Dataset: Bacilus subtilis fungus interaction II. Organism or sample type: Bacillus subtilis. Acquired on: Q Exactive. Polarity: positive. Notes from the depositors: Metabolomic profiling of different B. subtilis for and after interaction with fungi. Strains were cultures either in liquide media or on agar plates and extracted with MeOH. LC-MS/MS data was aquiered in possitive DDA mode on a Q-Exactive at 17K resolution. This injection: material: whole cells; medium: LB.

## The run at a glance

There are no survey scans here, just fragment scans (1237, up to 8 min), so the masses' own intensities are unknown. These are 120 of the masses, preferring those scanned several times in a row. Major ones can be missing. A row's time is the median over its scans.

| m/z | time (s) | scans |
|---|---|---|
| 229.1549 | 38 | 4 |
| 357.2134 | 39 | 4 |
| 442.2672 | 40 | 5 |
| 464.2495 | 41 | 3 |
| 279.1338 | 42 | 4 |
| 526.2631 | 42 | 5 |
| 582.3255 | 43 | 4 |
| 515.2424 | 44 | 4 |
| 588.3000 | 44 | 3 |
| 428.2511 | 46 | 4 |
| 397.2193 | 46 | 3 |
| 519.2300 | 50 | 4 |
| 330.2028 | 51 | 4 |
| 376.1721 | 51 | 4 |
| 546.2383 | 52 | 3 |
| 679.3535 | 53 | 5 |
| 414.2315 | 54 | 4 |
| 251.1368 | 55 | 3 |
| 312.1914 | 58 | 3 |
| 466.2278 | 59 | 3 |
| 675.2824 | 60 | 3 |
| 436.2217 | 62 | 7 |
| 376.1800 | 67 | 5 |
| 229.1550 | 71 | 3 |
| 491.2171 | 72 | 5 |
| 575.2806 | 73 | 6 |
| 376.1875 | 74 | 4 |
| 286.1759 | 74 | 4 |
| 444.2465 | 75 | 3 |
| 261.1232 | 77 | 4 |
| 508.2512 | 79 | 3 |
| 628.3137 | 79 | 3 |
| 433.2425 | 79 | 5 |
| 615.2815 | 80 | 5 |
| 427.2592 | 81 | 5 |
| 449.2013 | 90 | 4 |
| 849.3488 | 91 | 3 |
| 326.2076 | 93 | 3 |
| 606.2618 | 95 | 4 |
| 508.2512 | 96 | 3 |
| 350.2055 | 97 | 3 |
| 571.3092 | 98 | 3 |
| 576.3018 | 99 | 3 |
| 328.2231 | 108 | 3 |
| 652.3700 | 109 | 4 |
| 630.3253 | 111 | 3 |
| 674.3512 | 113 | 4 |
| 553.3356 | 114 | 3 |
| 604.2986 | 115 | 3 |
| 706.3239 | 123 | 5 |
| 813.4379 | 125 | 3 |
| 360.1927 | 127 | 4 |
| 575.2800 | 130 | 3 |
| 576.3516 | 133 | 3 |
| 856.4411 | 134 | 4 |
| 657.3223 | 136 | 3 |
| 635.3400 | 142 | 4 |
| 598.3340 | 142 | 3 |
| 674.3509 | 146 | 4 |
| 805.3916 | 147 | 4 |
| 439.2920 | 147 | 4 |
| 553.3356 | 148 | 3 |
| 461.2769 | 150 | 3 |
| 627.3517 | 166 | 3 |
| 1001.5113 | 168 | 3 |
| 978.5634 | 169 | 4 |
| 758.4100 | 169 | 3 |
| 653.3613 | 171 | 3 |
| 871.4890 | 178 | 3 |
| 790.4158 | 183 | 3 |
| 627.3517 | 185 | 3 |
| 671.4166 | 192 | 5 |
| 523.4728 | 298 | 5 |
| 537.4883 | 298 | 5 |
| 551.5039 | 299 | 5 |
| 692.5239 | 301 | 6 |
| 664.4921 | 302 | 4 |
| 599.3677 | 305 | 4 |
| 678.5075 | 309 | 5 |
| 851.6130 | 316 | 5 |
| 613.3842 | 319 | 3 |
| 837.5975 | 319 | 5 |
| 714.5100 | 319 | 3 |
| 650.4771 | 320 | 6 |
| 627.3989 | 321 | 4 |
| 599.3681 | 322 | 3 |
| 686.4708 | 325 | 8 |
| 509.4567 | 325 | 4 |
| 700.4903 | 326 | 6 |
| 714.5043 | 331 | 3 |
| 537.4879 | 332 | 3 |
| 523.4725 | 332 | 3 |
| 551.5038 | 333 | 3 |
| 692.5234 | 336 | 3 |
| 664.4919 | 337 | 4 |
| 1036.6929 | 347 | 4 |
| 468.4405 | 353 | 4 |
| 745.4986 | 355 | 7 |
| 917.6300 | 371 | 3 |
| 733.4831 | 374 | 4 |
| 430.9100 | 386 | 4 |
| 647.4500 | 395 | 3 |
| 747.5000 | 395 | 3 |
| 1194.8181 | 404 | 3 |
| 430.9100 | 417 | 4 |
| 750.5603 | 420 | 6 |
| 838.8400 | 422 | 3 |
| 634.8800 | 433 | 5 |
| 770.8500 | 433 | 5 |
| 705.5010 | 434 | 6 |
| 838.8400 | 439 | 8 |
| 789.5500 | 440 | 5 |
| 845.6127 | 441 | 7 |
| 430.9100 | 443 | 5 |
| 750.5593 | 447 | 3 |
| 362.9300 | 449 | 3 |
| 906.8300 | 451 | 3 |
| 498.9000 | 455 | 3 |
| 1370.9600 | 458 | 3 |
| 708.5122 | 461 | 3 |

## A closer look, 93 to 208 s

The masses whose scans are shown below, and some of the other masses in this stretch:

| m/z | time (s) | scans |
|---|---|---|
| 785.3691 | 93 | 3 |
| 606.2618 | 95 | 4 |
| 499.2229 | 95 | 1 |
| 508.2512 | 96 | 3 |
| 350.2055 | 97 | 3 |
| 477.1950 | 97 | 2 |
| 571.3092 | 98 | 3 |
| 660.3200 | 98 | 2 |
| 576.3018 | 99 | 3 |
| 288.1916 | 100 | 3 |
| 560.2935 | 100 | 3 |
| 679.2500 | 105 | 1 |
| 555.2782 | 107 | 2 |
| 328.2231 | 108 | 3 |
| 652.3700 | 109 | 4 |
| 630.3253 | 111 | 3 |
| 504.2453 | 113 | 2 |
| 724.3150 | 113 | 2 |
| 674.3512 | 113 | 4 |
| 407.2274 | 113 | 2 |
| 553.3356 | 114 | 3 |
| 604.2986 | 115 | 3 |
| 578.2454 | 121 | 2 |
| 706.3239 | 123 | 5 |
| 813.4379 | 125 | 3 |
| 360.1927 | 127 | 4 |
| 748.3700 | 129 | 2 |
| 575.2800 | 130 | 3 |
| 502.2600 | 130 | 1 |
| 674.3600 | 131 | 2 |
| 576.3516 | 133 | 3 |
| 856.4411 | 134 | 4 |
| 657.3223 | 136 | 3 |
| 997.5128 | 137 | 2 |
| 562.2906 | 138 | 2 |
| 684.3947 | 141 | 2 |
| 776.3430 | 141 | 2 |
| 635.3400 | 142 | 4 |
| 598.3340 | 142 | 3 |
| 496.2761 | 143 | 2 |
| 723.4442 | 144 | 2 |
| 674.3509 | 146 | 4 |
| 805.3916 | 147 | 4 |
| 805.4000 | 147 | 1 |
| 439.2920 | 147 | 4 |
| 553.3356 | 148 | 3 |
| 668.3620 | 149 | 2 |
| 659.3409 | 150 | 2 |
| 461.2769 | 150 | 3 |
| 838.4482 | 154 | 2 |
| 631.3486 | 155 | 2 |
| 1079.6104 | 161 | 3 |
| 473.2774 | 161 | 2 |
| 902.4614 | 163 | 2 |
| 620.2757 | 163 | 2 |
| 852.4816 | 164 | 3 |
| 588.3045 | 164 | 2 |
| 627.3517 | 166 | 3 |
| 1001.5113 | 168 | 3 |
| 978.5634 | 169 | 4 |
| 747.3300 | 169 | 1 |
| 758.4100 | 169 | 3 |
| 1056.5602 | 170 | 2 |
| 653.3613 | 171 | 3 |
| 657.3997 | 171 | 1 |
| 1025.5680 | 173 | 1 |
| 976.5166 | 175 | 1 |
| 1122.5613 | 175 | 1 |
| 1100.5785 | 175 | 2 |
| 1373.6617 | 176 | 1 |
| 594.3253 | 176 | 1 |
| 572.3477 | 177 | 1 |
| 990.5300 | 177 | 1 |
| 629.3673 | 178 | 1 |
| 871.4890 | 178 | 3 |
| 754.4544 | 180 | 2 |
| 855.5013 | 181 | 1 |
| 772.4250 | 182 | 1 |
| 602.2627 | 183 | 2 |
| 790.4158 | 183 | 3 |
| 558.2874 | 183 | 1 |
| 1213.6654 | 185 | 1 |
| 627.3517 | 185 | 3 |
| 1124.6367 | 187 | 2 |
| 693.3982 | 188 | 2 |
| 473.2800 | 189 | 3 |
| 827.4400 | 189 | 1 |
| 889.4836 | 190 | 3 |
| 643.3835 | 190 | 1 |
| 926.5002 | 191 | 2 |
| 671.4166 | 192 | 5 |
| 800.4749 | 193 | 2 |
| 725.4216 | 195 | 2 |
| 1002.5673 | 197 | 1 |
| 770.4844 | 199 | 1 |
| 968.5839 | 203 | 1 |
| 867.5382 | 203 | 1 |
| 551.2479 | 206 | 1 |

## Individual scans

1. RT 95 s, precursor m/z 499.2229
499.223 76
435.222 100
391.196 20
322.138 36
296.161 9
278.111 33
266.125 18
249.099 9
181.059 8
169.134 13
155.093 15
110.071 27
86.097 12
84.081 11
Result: Likely formula C20H36N4O7S ([M+Na]+, ion C20H36N4NaO7S+). Confidence 0.88. Class: Polypeptides.
Peak assignments:
499.223 C20H36N4NaO7S+ precursor
435.222 C19H32N4NaO6+ (loss of CH4OS)
391.196 C17H28N4NaO5+
322.138 C13H21N3NaO5+
296.161 C14H22N3O4+
278.111 C11H17N3NaO4+
266.125 C10H20NO7+
181.059 C6H10N2NaO3+
169.134 C9H17N2O+
155.093 C6H11N4O+
110.071 C5H8N3+
86.097 C5H12N+
84.081 C5H10N+

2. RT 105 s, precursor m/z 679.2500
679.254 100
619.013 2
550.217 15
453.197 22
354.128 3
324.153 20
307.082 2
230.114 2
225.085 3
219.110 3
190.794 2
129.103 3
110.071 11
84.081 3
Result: Low-mass fragments fit 129.103 C6H13N2O+, 110.071 C5H8N3+, 84.081 C5H10N+. Often a marker: 110.071 (histidine immonium); isomers are possible. Tentative formulas, best first: C27H43N4O14S+ 0.14. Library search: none.

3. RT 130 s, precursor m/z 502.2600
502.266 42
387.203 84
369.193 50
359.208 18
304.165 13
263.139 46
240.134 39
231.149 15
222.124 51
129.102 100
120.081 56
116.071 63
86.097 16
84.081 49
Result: Low-mass fragments fit 129.102 C6H13N2O+, 120.081 C8H10N+, 116.071 C5H10NO2+, 86.097 C5H12N+, 84.081 C5H10N+. Often a marker: 120.081 (phenylalanine immonium), 86.097 (leucine or isoleucine immonium), 84.081 (lysine or pipecolate immonium); isomers are possible. No formula scored well. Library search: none.

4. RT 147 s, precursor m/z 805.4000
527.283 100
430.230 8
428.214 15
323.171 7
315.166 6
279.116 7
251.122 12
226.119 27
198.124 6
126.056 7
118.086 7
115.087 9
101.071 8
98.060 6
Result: Low-mass fragments fit 126.056 C6H8NO2+, 118.086 C5H12NO2+, 115.087 C5H11N2O+, 101.071 C4H9N2O+, 98.060 C5H8NO+. No formula scored well. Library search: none.

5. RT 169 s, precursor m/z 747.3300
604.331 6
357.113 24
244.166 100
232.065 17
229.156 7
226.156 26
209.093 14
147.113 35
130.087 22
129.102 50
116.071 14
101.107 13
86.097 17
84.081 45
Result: Low-mass fragments fit 147.113 C6H15N2O2+, 130.087 C6H12NO2+, 129.102 C6H13N2O+, 116.071 C5H10NO2+, 101.107 C5H13N2+, 86.097 C5H12N+, 84.081 C5H10N+. Often a marker: 86.097 (leucine or isoleucine immonium), 84.081 (lysine or pipecolate immonium); isomers are possible. Tentative formulas, best first: C32H51N4O16+ 0.09. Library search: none.

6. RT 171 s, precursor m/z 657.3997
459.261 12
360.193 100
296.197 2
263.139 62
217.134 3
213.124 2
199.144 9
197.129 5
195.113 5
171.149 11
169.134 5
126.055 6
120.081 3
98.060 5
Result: [M+H]+ of C34H52N6O7; probably CC(C)C(N)C(=O)NC(C(=O)NC(C(=O)N1CCCC1C(=O)N1CCCC1C(=O)NC(Cc1ccccc1)C(=O)O)C(C)C)C(C)C or a near isomer. Confidence 0.71. Class: Polypeptides.
Peak assignments:
459.261 C24H35N4O5+
360.193 C19H26N3O4+
263.139 C14H19N2O3+
199.144 C10H19N2O2+
197.129 C10H17N2O2+
195.113 C10H15N2O2+
171.149 C9H19N2O+
169.134 C9H17N2O+
126.055 C6H8NO2+
98.060 C5H8NO+

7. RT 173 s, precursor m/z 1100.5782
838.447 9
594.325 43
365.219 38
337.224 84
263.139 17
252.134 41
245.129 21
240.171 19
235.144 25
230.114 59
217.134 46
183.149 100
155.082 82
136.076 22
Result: [M+H]+ of C55H77N11O13; a weak lead is CCC(C)C(NC(=O)C1CCCN1C(=O)CNC(=O)C1CCCN1C(=O)C(Cc1ccccc1)NC(=O)C1CCCN1C(=O)C(Cc1ccc(O)cc1)NC(=O)C(N)C(C)C)C(=O)N1CCCC1C(=O)NC(CC(N)=O)C(=O)O or something close to it. Confidence 0.51.
Possible structures for C55H77N11O13 [M+H]+ (probability):
CCC(C)C(NC(=O)C1CCCN1C(=O)CNC(=O)C1CCCN1C(=O)C(Cc1ccccc1)NC(=O)C1CCCN1C(=O)C(Cc1ccc(O)cc1)NC(=O)C(N)C(C)C)C(=O)N1CCCC1C(=O)NC(CC(N)=O)C(=O)O (0.20)
none of these (0.80)
Peak assignments:
263.139 C14H19N2O3+
252.134 C12H18N3O3+
245.129 C14H17N2O2+
240.171 C12H22N3O2+
235.144 C13H19N2O2+
230.114 C9H16N3O4+
217.134 C13H17N2O+
183.149 C10H19N2O+
155.082 C7H11N2O2+
136.076 C8H10NO+

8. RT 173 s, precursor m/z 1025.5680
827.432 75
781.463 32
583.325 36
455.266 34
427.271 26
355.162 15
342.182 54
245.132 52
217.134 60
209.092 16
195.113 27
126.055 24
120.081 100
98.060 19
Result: Tentative composition C50H77N10O13+. Confidence 0.53.
Peak assignments:
342.182 C19H24N3O3+
217.134 C13H17N2O+
209.092 C10H13N2O3+
195.113 C10H15N2O2+
126.055 C6H8NO2+
120.081 C8H10N+
98.060 C5H8NO+

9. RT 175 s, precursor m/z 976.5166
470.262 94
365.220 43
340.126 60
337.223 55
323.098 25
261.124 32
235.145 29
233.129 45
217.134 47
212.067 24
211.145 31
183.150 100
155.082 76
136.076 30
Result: Tentative composition C49H70N9O12+. Confidence 0.59.
Peak assignments:
323.098 C12H19O10+
261.124 C14H17N2O3+
235.145 C13H19N2O2+
233.129 C13H17N2O2+
217.134 C13H17N2O+
212.067 C8H10N3O4+
211.145 C11H19N2O2+
183.150 C10H19N2O+
155.082 C7H11N2O2+
136.076 C8H10NO+

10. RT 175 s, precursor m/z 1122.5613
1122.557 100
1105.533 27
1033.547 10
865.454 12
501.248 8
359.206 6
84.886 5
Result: Comes out with scan 7, and the two masses fit one molecule, C55H77N11O13, as [M+H]+ there and [M+Na]+ here. That would make the ion C55H77N11NaO13+.
Peak assignments:
1122.557 C55H77N11NaO13+ precursor
1105.533 C55H74N10NaO13+ (loss of NH3)
1033.547 C53H74N10NaO10+ (loss of C2H3NO3)

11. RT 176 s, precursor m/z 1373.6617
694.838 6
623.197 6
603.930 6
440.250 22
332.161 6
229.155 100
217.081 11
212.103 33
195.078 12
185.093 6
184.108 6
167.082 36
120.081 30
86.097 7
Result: Low-mass fragments fit 167.082 C8H11N2O2+, 120.081 C8H10N+, 86.097 C5H12N+. Often a marker: 120.081 (phenylalanine immonium); isomers are possible. No formula scored well. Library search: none.

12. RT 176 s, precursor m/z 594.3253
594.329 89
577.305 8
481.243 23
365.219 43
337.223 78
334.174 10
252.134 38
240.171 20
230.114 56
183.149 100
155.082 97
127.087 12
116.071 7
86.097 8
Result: Low-mass fragments fit 155.082 C7H11N2O2+, 127.087 C6H11N2O+, 116.071 C5H10NO2+, 86.097 C5H12N+. No formula scored well. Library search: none.

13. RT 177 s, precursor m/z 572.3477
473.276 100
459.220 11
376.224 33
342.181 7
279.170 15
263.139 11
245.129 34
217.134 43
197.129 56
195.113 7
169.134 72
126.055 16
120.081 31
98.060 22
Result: [M+H]+ of C30H45N5O6; a weak lead is CC(C)CC(NC(=O)C(Cc1ccccc1)NC(=O)C1CCCN1C(=O)C1CCCN1C(=O)C(N)C(C)C)C(=O)O or something close to it. Confidence 0.57.
Peak assignments:
473.276 C25H37N4O5+ (loss of C5H9NO)
376.224 C20H30N3O4+
342.181 C19H24N3O3+
279.170 C15H23N2O3+
263.139 C14H19N2O3+
245.129 C14H17N2O2+
217.134 C13H17N2O+
197.129 C10H17N2O2+
195.113 C10H15N2O2+
169.134 C9H17N2O+
126.055 C6H8NO2+
120.081 C8H10N+
98.060 C5H8NO+

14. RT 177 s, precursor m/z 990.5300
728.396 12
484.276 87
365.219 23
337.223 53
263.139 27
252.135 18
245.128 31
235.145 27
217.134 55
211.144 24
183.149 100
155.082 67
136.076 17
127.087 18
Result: Likely formula C50H71N9O12 ([M+H]+, ion C50H72N9O12+). Confidence 0.80.
Peak assignments:
263.139 C14H19N2O3+
252.135 C12H18N3O3+
245.128 C14H17N2O2+
235.145 C13H19N2O2+
217.134 C13H17N2O+
211.144 C11H19N2O2+
183.149 C10H19N2O+
155.082 C7H11N2O2+
136.076 C8H10NO+
127.087 C6H11N2O+

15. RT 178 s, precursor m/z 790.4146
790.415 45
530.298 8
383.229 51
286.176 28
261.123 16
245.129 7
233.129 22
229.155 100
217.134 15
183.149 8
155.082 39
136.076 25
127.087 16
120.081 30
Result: [M+H]+ of C41H55N7O9; probably CCC(C)C(NC(=O)C1CCCN1C(=O)CNC(=O)C1CCCN1C(=O)C(Cc1ccccc1)NC(=O)C1CCCN1C(=O)C(N)Cc1ccc(O)cc1)C(=O)O or a near isomer. Confidence 0.72.
Peak assignments:
790.415 C41H56N7O9+ precursor
530.298 C27H40N5O6+
286.176 C13H24N3O4+
261.123 C14H17N2O3+
245.129 C14H17N2O2+
233.129 C13H17N2O2+
229.155 C11H21N2O3+
217.134 C13H17N2O+
183.149 C10H19N2O+
155.082 C7H11N2O2+
136.076 C8H10NO+
127.087 C6H11N2O+
120.081 C8H10N+

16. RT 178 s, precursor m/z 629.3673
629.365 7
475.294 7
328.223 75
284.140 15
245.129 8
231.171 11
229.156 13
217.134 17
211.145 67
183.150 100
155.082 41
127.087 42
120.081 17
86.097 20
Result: [M+H]+ of C32H48N6O7; a weak lead is CCC(C)C(NC(=O)C1CCCN1C(=O)C(Cc1ccccc1)NC(=O)C1CCCN1C(=O)CN)C(=O)NC(C(=O)O)C(C)C or something close to it. Confidence 0.52.
Possible structures for C32H48N6O7 [M+H]+ (probability):
CCC(C)C(NC(=O)C1CCCN1C(=O)C(Cc1ccccc1)NC(=O)C1CCCN1C(=O)CN)C(=O)NC(C(=O)O)C(C)C (0.42)
CC(C)CC(NC(=O)C1CCCN1C(=O)C(Cc1ccccc1)NC(=O)C1CCCN1C(=O)CN)C(=O)NC(C(=O)O)C(C)C (in silico) (0.07)
none of these (0.51)
Peak assignments:
629.365 C32H49N6O7+ precursor
328.223 C16H30N3O4+
284.140 C16H18N3O2+
245.129 C14H17N2O2+
231.171 C11H23N2O3+
229.156 C11H21N2O3+
217.134 C13H17N2O+
211.145 C11H19N2O2+
183.150 C10H19N2O+
155.082 C7H11N2O2+
127.087 C6H11N2O+
120.081 C8H10N+
86.097 C5H12N+

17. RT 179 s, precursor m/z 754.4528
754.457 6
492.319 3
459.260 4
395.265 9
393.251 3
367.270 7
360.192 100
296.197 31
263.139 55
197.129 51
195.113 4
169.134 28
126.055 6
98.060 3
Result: Tentative composition C39H60N7O8+. Confidence 0.69.
Possible structures for C39H59N7O8 [M+H]+ (probability):
CC(C)C(NC(=O)C1CCCN1)C(=O)NC(C(=O)NC(C(=O)N1CCCC1C(=O)N1CCCC1C(=O)NC(Cc1ccccc1)C(=O)O)C(C)C)C(C)C (in silico) (0.07)
CC(C)C(N)C(=O)N1CCCC1C(=O)NC(C(=O)NC(C(=O)N1CCCC1C(=O)N1CCCC1C(=O)NC(Cc1ccccc1)C(=O)O)C(C)C)C(C)C (in silico) (0.03)
none of these (0.90)
Peak assignments:
754.457 C39H60N7O8+ precursor
459.260 C24H35N4O5+
296.197 C15H26N3O3+
263.139 C14H19N2O3+
197.129 C10H17N2O2+
195.113 C10H15N2O2+
169.134 C9H17N2O+
126.055 C6H8NO2+

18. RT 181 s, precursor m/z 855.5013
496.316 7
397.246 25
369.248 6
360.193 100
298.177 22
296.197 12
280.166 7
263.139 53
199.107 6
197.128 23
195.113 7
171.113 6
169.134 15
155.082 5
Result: [M+H]+ of C43H66N8O10; a weak lead is CC(C)C(NC(=O)C(NC(=O)C1CCCN1C(=O)C(N)C(C)O)C(C)C)C(=O)NC(C(=O)N1CCCC1C(=O)N1CCCC1C(=O)NC(Cc1ccccc1)C(=O)O)C(C)C or something close to it. Confidence 0.63.
Peak assignments:
496.316 C29H42N3O4+
369.248 C17H37O8+
296.197 C15H26N3O3+
280.166 C14H22N3O3+
263.139 C14H19N2O3+
199.107 C9H15N2O3+
197.128 C10H17N2O2+
195.113 C10H15N2O2+
171.113 C8H15N2O2+
169.134 C9H17N2O+
155.082 C7H11N2O2+

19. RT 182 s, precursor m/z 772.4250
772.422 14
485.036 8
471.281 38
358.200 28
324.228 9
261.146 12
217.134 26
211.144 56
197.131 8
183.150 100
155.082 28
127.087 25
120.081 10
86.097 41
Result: Tentative composition C38H58N7O10+. Confidence 0.65.
Peak assignments:
772.422 C38H58N7O10+ precursor
358.200 C17H24N7O2+
324.228 C17H30N3O3+
261.146 C12H17N6O+
217.134 C13H17N2O+
211.144 C11H19N2O2+
183.150 C10H19N2O+
155.082 C7H11N2O2+
127.087 C6H11N2O+
120.081 C8H10N+
86.097 C5H12N+

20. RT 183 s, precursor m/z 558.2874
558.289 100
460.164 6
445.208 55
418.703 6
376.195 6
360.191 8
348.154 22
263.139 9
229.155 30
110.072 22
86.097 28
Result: Low-mass fragments fit 110.072 C5H8N3+, 86.097 C5H12N+. Often a marker: 110.072 (histidine immonium), 86.097 (leucine or isoleucine immonium); isomers are possible. No formula scored well. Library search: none.

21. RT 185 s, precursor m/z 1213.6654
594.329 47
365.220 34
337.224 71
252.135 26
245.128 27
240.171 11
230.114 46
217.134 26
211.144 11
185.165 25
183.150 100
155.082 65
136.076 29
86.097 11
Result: [M+H]+ of C61H88N12O14; a weak lead is CCC(C)C(NC(=O)C1CCCN1C(=O)CNC(=O)C1CCCN1C(=O)C(Cc1ccccc1)NC(=O)C1CCCN1C(=O)C(Cc1ccc(O)cc1)NC(=O)C(NC(=O)C(N)CC(C)C)C(C)C)C(=O)N1CCCC1C(=O)NC(CC(N)=O)C(=O)O or something close to it. Confidence 0.51.
Possible structures for C61H88N12O14 [M+H]+ (probability):
CCC(C)C(NC(=O)C1CCCN1C(=O)CNC(=O)C1CCCN1C(=O)C(Cc1ccccc1)NC(=O)C1CCCN1C(=O)C(Cc1ccc(O)cc1)NC(=O)C(NC(=O)C(N)CC(C)C)C(C)C)C(=O)N1CCCC1C(=O)NC(CC(N)=O)C(=O)O (0.29)
none of these (0.71)
Peak assignments:
252.135 C12H18N3O3+
245.128 C14H17N2O2+
240.171 C12H22N3O2+
230.114 C9H16N3O4+
217.134 C13H17N2O+
211.144 C11H19N2O2+
185.165 C10H21N2O+
183.150 C10H19N2O+
155.082 C7H11N2O2+
136.076 C8H10NO+
86.097 C5H12N+

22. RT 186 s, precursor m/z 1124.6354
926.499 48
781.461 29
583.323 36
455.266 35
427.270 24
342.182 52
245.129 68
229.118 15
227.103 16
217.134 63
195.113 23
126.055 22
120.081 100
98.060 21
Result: Low-mass fragments fit 126.055 C6H8NO2+, 120.081 C8H10N+, 98.060 C5H8NO+. Often a marker: 120.081 (phenylalanine immonium); isomers are possible. No formula scored well. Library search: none.

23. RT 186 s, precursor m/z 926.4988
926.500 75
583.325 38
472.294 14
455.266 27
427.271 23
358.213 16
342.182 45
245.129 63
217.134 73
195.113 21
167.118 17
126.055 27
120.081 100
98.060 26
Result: [M+H]+ of C45H67N9O12; a weak lead is CCC(C)C(NC(=O)C(Cc1ccccc1)NC(=O)C1CCCN1C(=O)C1CCCN1C(=O)C(N)C(C)C)C(=O)NC(CCC(N)=O)C(=O)N1CCCC1C(=O)NC(CCC(=O)O)C(=O)O or something close to it. Confidence 0.51.
Peak assignments:
926.500 C45H68N9O12+ precursor
358.213 C20H28N3O3+
342.182 C19H24N3O3+
245.129 C14H17N2O2+
217.134 C13H17N2O+
195.113 C10H15N2O2+
167.118 C9H15N2O+
126.055 C6H8NO2+
120.081 C8H10N+
98.060 C5H8NO+

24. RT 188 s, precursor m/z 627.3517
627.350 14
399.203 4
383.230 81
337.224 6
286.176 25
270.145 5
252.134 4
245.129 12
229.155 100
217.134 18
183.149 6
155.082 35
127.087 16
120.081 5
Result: [M+H]+ of C32H46N6O7; probably Isoleucine, L-prolyl-phenylalanyl-prolylglycyl-prolyl-, CCC(C)C(NC(=O)C1CCCN1C(=O)CNC(=O)C1CCCN1C(=O)C(Cc1ccccc1)NC(=O)C1CCCN1)C(=O)O or a near isomer. Confidence 0.72.
Peak assignments:
627.350 C32H47N6O7+ precursor
399.203 C21H27N4O4+
383.230 C18H31N4O5+
337.224 C17H29N4O3+
286.176 C13H24N3O4+
270.145 C12H20N3O4+
245.129 C14H17N2O2+
229.155 C11H21N2O3+
217.134 C13H17N2O+
183.149 C10H19N2O+
155.082 C7H11N2O2+
127.087 C6H11N2O+
120.081 C8H10N+

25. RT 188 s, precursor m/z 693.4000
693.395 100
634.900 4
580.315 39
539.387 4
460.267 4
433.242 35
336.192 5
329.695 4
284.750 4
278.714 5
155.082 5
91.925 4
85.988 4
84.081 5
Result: Low-mass fragments fit 155.082 C7H11N2O2+, 84.081 C5H10N+. No formula scored well. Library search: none.

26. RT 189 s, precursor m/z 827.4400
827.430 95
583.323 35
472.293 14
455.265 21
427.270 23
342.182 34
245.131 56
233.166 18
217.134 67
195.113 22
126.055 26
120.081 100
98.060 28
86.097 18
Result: Low-mass fragments fit 126.055 C6H8NO2+, 120.081 C8H10N+, 98.060 C5H8NO+, 86.097 C5H12N+. Often a marker: 120.081 (phenylalanine immonium), 86.097 (leucine or isoleucine immonium); isomers are possible. No formula scored well. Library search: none.

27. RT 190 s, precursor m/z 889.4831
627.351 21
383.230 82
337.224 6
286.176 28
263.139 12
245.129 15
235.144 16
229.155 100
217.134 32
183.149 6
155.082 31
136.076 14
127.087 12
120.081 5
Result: [M+H]+ of C46H64N8O10; a weak lead is CCC(C)C(NC(=O)C1CCCN1C(=O)CNC(=O)C1CCCN1C(=O)C(Cc1ccccc1)NC(=O)C1CCCN1C(=O)C(Cc1ccc(O)cc1)NC(=O)C(N)C(C)C)C(=O)O or something close to it. Confidence 0.51.
Possible structures for C46H64N8O10 [M+H]+ (probability):
CCC(C)C(NC(=O)C1CCCN1C(=O)CNC(=O)C1CCCN1C(=O)C(Cc1ccccc1)NC(=O)C1CCCN1C(=O)C(Cc1ccc(O)cc1)NC(=O)C(N)C(C)C)C(=O)O (0.37)
CCC(C)C(NC(=O)C1CCCN1C(=O)CNC(=O)C1CCCN1C(=O)C(Cc1ccccc1)NC(=O)C1CCCN1C(=O)C(NC(=O)C(N)Cc1ccc(O)cc1)C(C)C)C(=O)O (in silico) (0.03)
none of these (0.60)
Peak assignments:
337.224 C17H29N4O3+
286.176 C13H24N3O4+
263.139 C14H19N2O3+
245.129 C14H17N2O2+
235.144 C13H19N2O2+
229.155 C11H21N2O3+
217.134 C13H17N2O+
183.149 C10H19N2O+
155.082 C7H11N2O2+
136.076 C8H10NO+
127.087 C6H11N2O+
120.081 C8H10N+

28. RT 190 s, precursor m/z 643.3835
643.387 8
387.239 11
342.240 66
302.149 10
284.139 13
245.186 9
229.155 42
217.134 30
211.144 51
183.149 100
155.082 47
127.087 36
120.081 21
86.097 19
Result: Likely formula C33H50N6O7 ([M+H]+, ion C33H51N6O7+). Confidence 0.96. Class: Polypeptides.
Possible structures for C33H50N6O7 [M+H]+ (probability):
CCC(C)C(NC(=O)C(NC(=O)C1CCCN1C(=O)C(Cc1ccccc1)NC(=O)C1CCCN1C(=O)CN)C(C)CC)C(=O)O (0.20)
CCC(C)C(NC(=O)C1CCCN1C(=O)C(Cc1ccccc1)NC(=O)C1CCCN1C(=O)CN)C(=O)NC(CC(C)C)C(=O)O (0.08)
none of these (0.72)
Peak assignments:
643.387 C33H51N6O7+ precursor
342.240 C17H32N3O4+
302.149 C14H18N6O2+•
284.139 C16H18N3O2+
245.186 C12H25N2O3+
229.155 C11H21N2O3+
217.134 C13H17N2O+
211.144 C11H19N2O2+
183.149 C10H19N2O+
155.082 C7H11N2O2+
127.087 C6H11N2O+
120.081 C8H10N+
86.097 C5H12N+

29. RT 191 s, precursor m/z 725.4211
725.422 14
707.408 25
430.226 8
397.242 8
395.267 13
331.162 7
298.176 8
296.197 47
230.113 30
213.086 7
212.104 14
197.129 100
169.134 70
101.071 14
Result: Likely formula C33H56N8O10 ([M+H]+, ion C33H57N8O10+). Confidence 0.82.
Peak assignments:
725.422 C33H57N8O10+ precursor
707.408 C33H55N8O9+ (loss of H2O)
430.226 C13H32N7O9+
298.176 C14H24N3O4+
296.197 C15H26N3O3+
230.113 C9H16N3O4+
212.104 C9H14N3O3+
197.129 C10H17N2O2+
169.134 C9H17N2O+
101.071 C4H9N2O+

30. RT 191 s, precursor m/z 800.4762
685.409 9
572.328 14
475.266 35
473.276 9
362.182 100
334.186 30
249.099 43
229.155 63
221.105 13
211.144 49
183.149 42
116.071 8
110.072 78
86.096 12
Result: Low-mass fragments fit 116.071 C5H10NO2+, 110.072 C5H8N3+, 86.096 C5H12N+. Often a marker: 110.072 (histidine immonium); isomers are possible. No formula scored well. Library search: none.

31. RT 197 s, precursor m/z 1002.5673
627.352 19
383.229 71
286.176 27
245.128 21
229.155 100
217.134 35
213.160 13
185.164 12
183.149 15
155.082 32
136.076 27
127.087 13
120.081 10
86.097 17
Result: Tentative composition C52H76N9O11+. Confidence 0.56.
Peak assignments:
286.176 C13H24N3O4+
245.128 C14H17N2O2+
229.155 C11H21N2O3+
217.134 C13H17N2O+
213.160 C11H21N2O2+
185.164 C10H21N2O+
183.149 C10H19N2O+
155.082 C7H11N2O2+
136.076 C8H10NO+
127.087 C6H11N2O+
120.081 C8H10N+
86.097 C5H12N+

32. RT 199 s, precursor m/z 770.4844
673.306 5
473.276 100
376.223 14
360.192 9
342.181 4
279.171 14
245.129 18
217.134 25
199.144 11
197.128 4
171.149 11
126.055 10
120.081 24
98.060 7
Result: Likely formula C40H63N7O8 ([M+H]+, ion C40H64N7O8+). Confidence 0.75.
Possible structures for C40H63N7O8 [M+H]+ (probability):
CC(C)CC(NC(=O)C(Cc1ccccc1)NC(=O)C1CCCN1C(=O)C1CCCN1C(=O)C(NC(=O)C(NC(=O)C(N)C(C)C)C(C)C)C(C)C)C(=O)O (in silico) (0.14)
none of these (0.86)
Peak assignments:
473.276 C25H37N4O5+
279.171 C15H23N2O3+
245.129 C14H17N2O2+
217.134 C13H17N2O+
199.144 C10H19N2O2+
171.149 C9H19N2O+
126.055 C6H8NO2+
120.081 C8H10N+
98.060 C5H8NO+

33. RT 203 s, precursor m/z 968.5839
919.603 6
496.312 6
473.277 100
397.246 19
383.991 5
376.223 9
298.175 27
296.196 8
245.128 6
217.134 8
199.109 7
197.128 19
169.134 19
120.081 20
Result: [M+H]+ of C49H77N9O11; a weak lead is CC(C)CC(NC(=O)C(Cc1ccccc1)NC(=O)C1CCCN1C(=O)C1CCCN1C(=O)C(NC(=O)C(NC(=O)C(NC(=O)C1CCCN1C(=O)C(N)C(C)O)C(C)C)C(C)C)C(C)C)C(=O)O or something close to it. Confidence 0.50.
Possible structures for C49H77N9O11 [M+H]+ (probability):
CC(C)CC(NC(=O)C(Cc1ccccc1)NC(=O)C1CCCN1C(=O)C1CCCN1C(=O)C(NC(=O)C(NC(=O)C(NC(=O)C1CCCN1C(=O)C(N)C(C)O)C(C)C)C(C)C)C(C)C)C(=O)O (0.29)
none of these (0.71)
Peak assignments:
376.223 C20H30N3O4+
217.134 C13H17N2O+
199.109 C9H15N2O3+
197.128 C10H17N2O2+
169.134 C9H17N2O+
120.081 C8H10N+

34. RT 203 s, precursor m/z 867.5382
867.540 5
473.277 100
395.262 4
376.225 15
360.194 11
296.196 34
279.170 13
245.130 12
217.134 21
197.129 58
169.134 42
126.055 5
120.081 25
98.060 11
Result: Tentative composition C45H71N8O9+. Confidence 0.66.
Peak assignments:
867.540 C45H71N8O9+ precursor
395.262 C15H35N6O6+
279.170 C15H23N2O3+
245.130 C14H17N2O2+
217.134 C13H17N2O+
197.129 C10H17N2O2+
169.134 C9H17N2O+
126.055 C6H8NO2+
120.081 C8H10N+
98.060 C5H8NO+

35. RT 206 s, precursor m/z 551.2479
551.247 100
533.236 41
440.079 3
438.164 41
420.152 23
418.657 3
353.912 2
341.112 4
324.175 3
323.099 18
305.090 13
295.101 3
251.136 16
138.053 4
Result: Likely formula C27H36N4O7 ([M+Na]+, ion C27H36N4NaO7+). Confidence 0.85.
Peak assignments:
551.247 C27H36N4NaO7+ precursor
533.236 C27H34N4NaO6+ (loss of H2O)
438.164 C21H25N3NaO6+
420.152 C21H23N3NaO5+
341.112 C16H18N2NaO5+
324.175 C24H22N+
305.090 C16H14N2NaO3+
295.101 C10H16N4NaO5+
251.136 C11H20N2NaO3+
138.053 C5H9NNaO2+

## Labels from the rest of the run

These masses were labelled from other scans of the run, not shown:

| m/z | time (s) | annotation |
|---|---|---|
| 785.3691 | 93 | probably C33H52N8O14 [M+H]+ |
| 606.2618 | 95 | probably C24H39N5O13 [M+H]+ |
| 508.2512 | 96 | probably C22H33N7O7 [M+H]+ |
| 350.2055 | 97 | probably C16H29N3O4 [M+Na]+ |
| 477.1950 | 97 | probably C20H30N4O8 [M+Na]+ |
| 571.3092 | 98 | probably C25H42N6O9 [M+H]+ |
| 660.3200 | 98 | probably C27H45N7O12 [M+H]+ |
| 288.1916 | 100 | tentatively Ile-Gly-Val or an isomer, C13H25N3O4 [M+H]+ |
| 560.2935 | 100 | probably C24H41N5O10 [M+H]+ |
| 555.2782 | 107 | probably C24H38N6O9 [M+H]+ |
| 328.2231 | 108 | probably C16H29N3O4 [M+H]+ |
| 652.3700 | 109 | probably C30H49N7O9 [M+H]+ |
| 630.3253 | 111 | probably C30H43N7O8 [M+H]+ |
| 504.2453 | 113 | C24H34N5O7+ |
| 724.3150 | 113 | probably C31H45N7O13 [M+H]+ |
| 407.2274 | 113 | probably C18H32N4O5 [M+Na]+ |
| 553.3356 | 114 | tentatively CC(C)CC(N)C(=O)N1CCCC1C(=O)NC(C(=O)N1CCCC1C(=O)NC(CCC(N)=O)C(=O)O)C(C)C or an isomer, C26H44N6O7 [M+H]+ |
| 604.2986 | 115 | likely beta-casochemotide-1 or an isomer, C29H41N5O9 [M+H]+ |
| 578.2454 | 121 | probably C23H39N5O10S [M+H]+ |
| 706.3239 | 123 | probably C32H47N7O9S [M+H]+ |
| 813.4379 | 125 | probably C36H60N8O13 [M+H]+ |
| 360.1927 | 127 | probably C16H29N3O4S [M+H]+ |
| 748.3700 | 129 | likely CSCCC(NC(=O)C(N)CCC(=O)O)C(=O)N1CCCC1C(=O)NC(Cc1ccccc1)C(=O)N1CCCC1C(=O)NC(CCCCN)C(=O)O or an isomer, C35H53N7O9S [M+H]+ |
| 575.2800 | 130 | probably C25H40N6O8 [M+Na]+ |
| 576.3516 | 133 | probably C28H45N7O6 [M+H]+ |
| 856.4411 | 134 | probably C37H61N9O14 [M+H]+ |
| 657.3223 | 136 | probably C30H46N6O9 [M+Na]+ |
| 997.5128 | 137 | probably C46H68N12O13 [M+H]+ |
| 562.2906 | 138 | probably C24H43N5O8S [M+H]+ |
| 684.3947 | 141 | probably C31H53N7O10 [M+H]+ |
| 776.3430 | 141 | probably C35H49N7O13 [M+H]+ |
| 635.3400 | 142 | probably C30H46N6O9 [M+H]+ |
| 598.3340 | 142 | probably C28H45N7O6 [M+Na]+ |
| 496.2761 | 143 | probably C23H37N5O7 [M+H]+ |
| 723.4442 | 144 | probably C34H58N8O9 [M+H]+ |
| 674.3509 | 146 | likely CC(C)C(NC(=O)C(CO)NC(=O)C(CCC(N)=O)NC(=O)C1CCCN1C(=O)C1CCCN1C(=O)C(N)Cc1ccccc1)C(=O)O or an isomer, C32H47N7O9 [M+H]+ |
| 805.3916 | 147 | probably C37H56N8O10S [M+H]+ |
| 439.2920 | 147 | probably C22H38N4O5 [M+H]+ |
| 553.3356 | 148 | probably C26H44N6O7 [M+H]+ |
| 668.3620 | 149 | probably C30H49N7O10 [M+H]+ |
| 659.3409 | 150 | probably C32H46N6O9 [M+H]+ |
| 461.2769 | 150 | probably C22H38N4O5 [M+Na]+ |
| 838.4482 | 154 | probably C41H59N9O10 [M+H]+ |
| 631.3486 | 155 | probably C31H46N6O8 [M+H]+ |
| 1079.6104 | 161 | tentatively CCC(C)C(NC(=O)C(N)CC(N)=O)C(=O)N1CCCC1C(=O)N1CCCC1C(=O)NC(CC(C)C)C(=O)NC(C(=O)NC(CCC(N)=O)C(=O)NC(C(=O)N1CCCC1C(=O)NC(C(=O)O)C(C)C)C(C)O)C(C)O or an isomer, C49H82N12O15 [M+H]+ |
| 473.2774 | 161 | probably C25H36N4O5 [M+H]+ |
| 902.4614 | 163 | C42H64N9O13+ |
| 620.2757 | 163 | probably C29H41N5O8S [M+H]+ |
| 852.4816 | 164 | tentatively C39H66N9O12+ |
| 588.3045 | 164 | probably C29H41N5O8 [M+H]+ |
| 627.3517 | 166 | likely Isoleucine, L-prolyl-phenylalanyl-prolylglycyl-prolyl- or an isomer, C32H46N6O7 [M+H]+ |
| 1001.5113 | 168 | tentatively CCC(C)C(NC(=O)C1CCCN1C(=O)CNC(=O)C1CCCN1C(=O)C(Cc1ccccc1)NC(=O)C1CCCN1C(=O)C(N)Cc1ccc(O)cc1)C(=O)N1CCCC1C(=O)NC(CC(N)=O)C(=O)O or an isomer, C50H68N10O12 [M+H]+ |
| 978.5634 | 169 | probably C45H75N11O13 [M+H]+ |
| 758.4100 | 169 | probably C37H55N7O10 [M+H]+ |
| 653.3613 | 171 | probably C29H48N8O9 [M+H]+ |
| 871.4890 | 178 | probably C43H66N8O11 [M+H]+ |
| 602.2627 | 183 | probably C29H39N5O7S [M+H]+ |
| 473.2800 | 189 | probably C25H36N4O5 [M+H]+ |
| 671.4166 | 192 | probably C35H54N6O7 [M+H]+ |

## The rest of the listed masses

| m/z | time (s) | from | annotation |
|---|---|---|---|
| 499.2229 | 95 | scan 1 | probably C20H36N4O7S [M+Na]+ |
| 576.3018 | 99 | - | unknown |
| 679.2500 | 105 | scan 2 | unknown |
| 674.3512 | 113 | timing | probably [M+Na]+ of the molecule that gives 652.3700 (C30H49N7O9) |
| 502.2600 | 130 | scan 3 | unknown |
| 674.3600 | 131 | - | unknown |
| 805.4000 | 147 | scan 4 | unknown |
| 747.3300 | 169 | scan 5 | unknown |
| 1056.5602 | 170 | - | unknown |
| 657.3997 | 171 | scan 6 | likely CC(C)C(N)C(=O)NC(C(=O)NC(C(=O)N1CCCC1C(=O)N1CCCC1C(=O)NC(Cc1ccccc1)C(=O)O)C(C)C)C(C)C or an isomer, C34H52N6O7 [M+H]+ |
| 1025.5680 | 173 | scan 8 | tentatively C50H77N10O13+ |
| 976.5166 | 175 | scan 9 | tentatively C49H70N9O12+ |
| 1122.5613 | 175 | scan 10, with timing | probably [M+Na]+ of the molecule that gives 1100.5785 (C55H77N11O13) |
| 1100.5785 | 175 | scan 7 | tentatively CCC(C)C(NC(=O)C1CCCN1C(=O)CNC(=O)C1CCCN1C(=O)C(Cc1ccccc1)NC(=O)C1CCCN1C(=O)C(Cc1ccc(O)cc1)NC(=O)C(N)C(C)C)C(=O)N1CCCC1C(=O)NC(CC(N)=O)C(=O)O or an isomer, C55H77N11O13 [M+H]+ |
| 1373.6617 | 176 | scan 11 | unknown |
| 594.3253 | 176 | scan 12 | unknown |
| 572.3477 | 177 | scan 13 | tentatively CC(C)CC(NC(=O)C(Cc1ccccc1)NC(=O)C1CCCN1C(=O)C1CCCN1C(=O)C(N)C(C)C)C(=O)O or an isomer, C30H45N5O6 [M+H]+ |
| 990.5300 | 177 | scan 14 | probably C50H71N9O12 [M+H]+ |
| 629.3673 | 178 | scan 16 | tentatively CCC(C)C(NC(=O)C1CCCN1C(=O)C(Cc1ccccc1)NC(=O)C1CCCN1C(=O)CN)C(=O)NC(C(=O)O)C(C)C or an isomer, C32H48N6O7 [M+H]+ |
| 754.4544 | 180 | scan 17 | tentatively C39H60N7O8+ |
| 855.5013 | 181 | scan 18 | tentatively CC(C)C(NC(=O)C(NC(=O)C1CCCN1C(=O)C(N)C(C)O)C(C)C)C(=O)NC(C(=O)N1CCCC1C(=O)N1CCCC1C(=O)NC(Cc1ccccc1)C(=O)O)C(C)C or an isomer, C43H66N8O10 [M+H]+ |
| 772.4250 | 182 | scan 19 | tentatively C38H58N7O10+ |
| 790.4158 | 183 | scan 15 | likely CCC(C)C(NC(=O)C1CCCN1C(=O)CNC(=O)C1CCCN1C(=O)C(Cc1ccccc1)NC(=O)C1CCCN1C(=O)C(N)Cc1ccc(O)cc1)C(=O)O or an isomer, C41H55N7O9 [M+H]+ |
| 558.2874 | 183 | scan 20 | unknown |
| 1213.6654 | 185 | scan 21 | tentatively CCC(C)C(NC(=O)C1CCCN1C(=O)CNC(=O)C1CCCN1C(=O)C(Cc1ccccc1)NC(=O)C1CCCN1C(=O)C(Cc1ccc(O)cc1)NC(=O)C(NC(=O)C(N)CC(C)C)C(C)C)C(=O)N1CCCC1C(=O)NC(CC(N)=O)C(=O)O or an isomer, C61H88N12O14 [M+H]+ |
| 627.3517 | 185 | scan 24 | likely Isoleucine, L-prolyl-phenylalanyl-prolylglycyl-prolyl- or an isomer, C32H46N6O7 [M+H]+ |
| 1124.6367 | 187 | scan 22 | unknown |
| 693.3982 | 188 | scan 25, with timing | probably [M+Na]+ of the molecule that gives 671.4166 (C35H54N6O7) |
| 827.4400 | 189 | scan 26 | unknown |
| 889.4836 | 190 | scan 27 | tentatively CCC(C)C(NC(=O)C1CCCN1C(=O)CNC(=O)C1CCCN1C(=O)C(Cc1ccccc1)NC(=O)C1CCCN1C(=O)C(Cc1ccc(O)cc1)NC(=O)C(N)C(C)C)C(=O)O or an isomer, C46H64N8O10 [M+H]+ |
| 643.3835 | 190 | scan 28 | probably C33H50N6O7 [M+H]+ |
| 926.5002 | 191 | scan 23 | tentatively CCC(C)C(NC(=O)C(Cc1ccccc1)NC(=O)C1CCCN1C(=O)C1CCCN1C(=O)C(N)C(C)C)C(=O)NC(CCC(N)=O)C(=O)N1CCCC1C(=O)NC(CCC(=O)O)C(=O)O or an isomer, C45H67N9O12 [M+H]+ |
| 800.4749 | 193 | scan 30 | unknown |
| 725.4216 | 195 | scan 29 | probably C33H56N8O10 [M+H]+ |
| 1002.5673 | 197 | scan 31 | tentatively C52H76N9O11+ |
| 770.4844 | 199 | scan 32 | probably C40H63N7O8 [M+H]+ |
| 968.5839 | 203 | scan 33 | tentatively CC(C)CC(NC(=O)C(Cc1ccccc1)NC(=O)C1CCCN1C(=O)C1CCCN1C(=O)C(NC(=O)C(NC(=O)C(NC(=O)C1CCCN1C(=O)C(N)C(C)O)C(C)C)C(C)C)C(C)C)C(=O)O or an isomer, C49H77N9O11 [M+H]+ |
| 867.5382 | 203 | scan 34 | tentatively C45H71N8O9+ |
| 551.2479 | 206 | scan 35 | probably C27H36N4O7 [M+Na]+ |

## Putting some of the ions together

- At 109 s, 2 masses probably come from one molecule, C30H49N7O9: 652.3700 [M+H]+ and 674.3512 [M+Na]+.
- At 175 s, 2 masses probably come from one molecule, tentatively CCC(C)C(NC(=O)C1CCCN1C(=O)CNC(=O)C1CCCN1C(=O)C(Cc1ccccc1)NC(=O)C1CCCN1C(=O)C(Cc1ccc(O)cc1)NC(=O)C(N)C(C)C)C(=O)N1CCCC1C(=O)NC(CC(N)=O)C(=O)O or an isomer (C55H77N11O13): 1100.5785 [M+H]+ and 1122.5613 [M+Na]+.
- At 192 s, 2 masses probably come from one molecule, C35H54N6O7: 671.4166 [M+H]+ and 693.3982 [M+Na]+.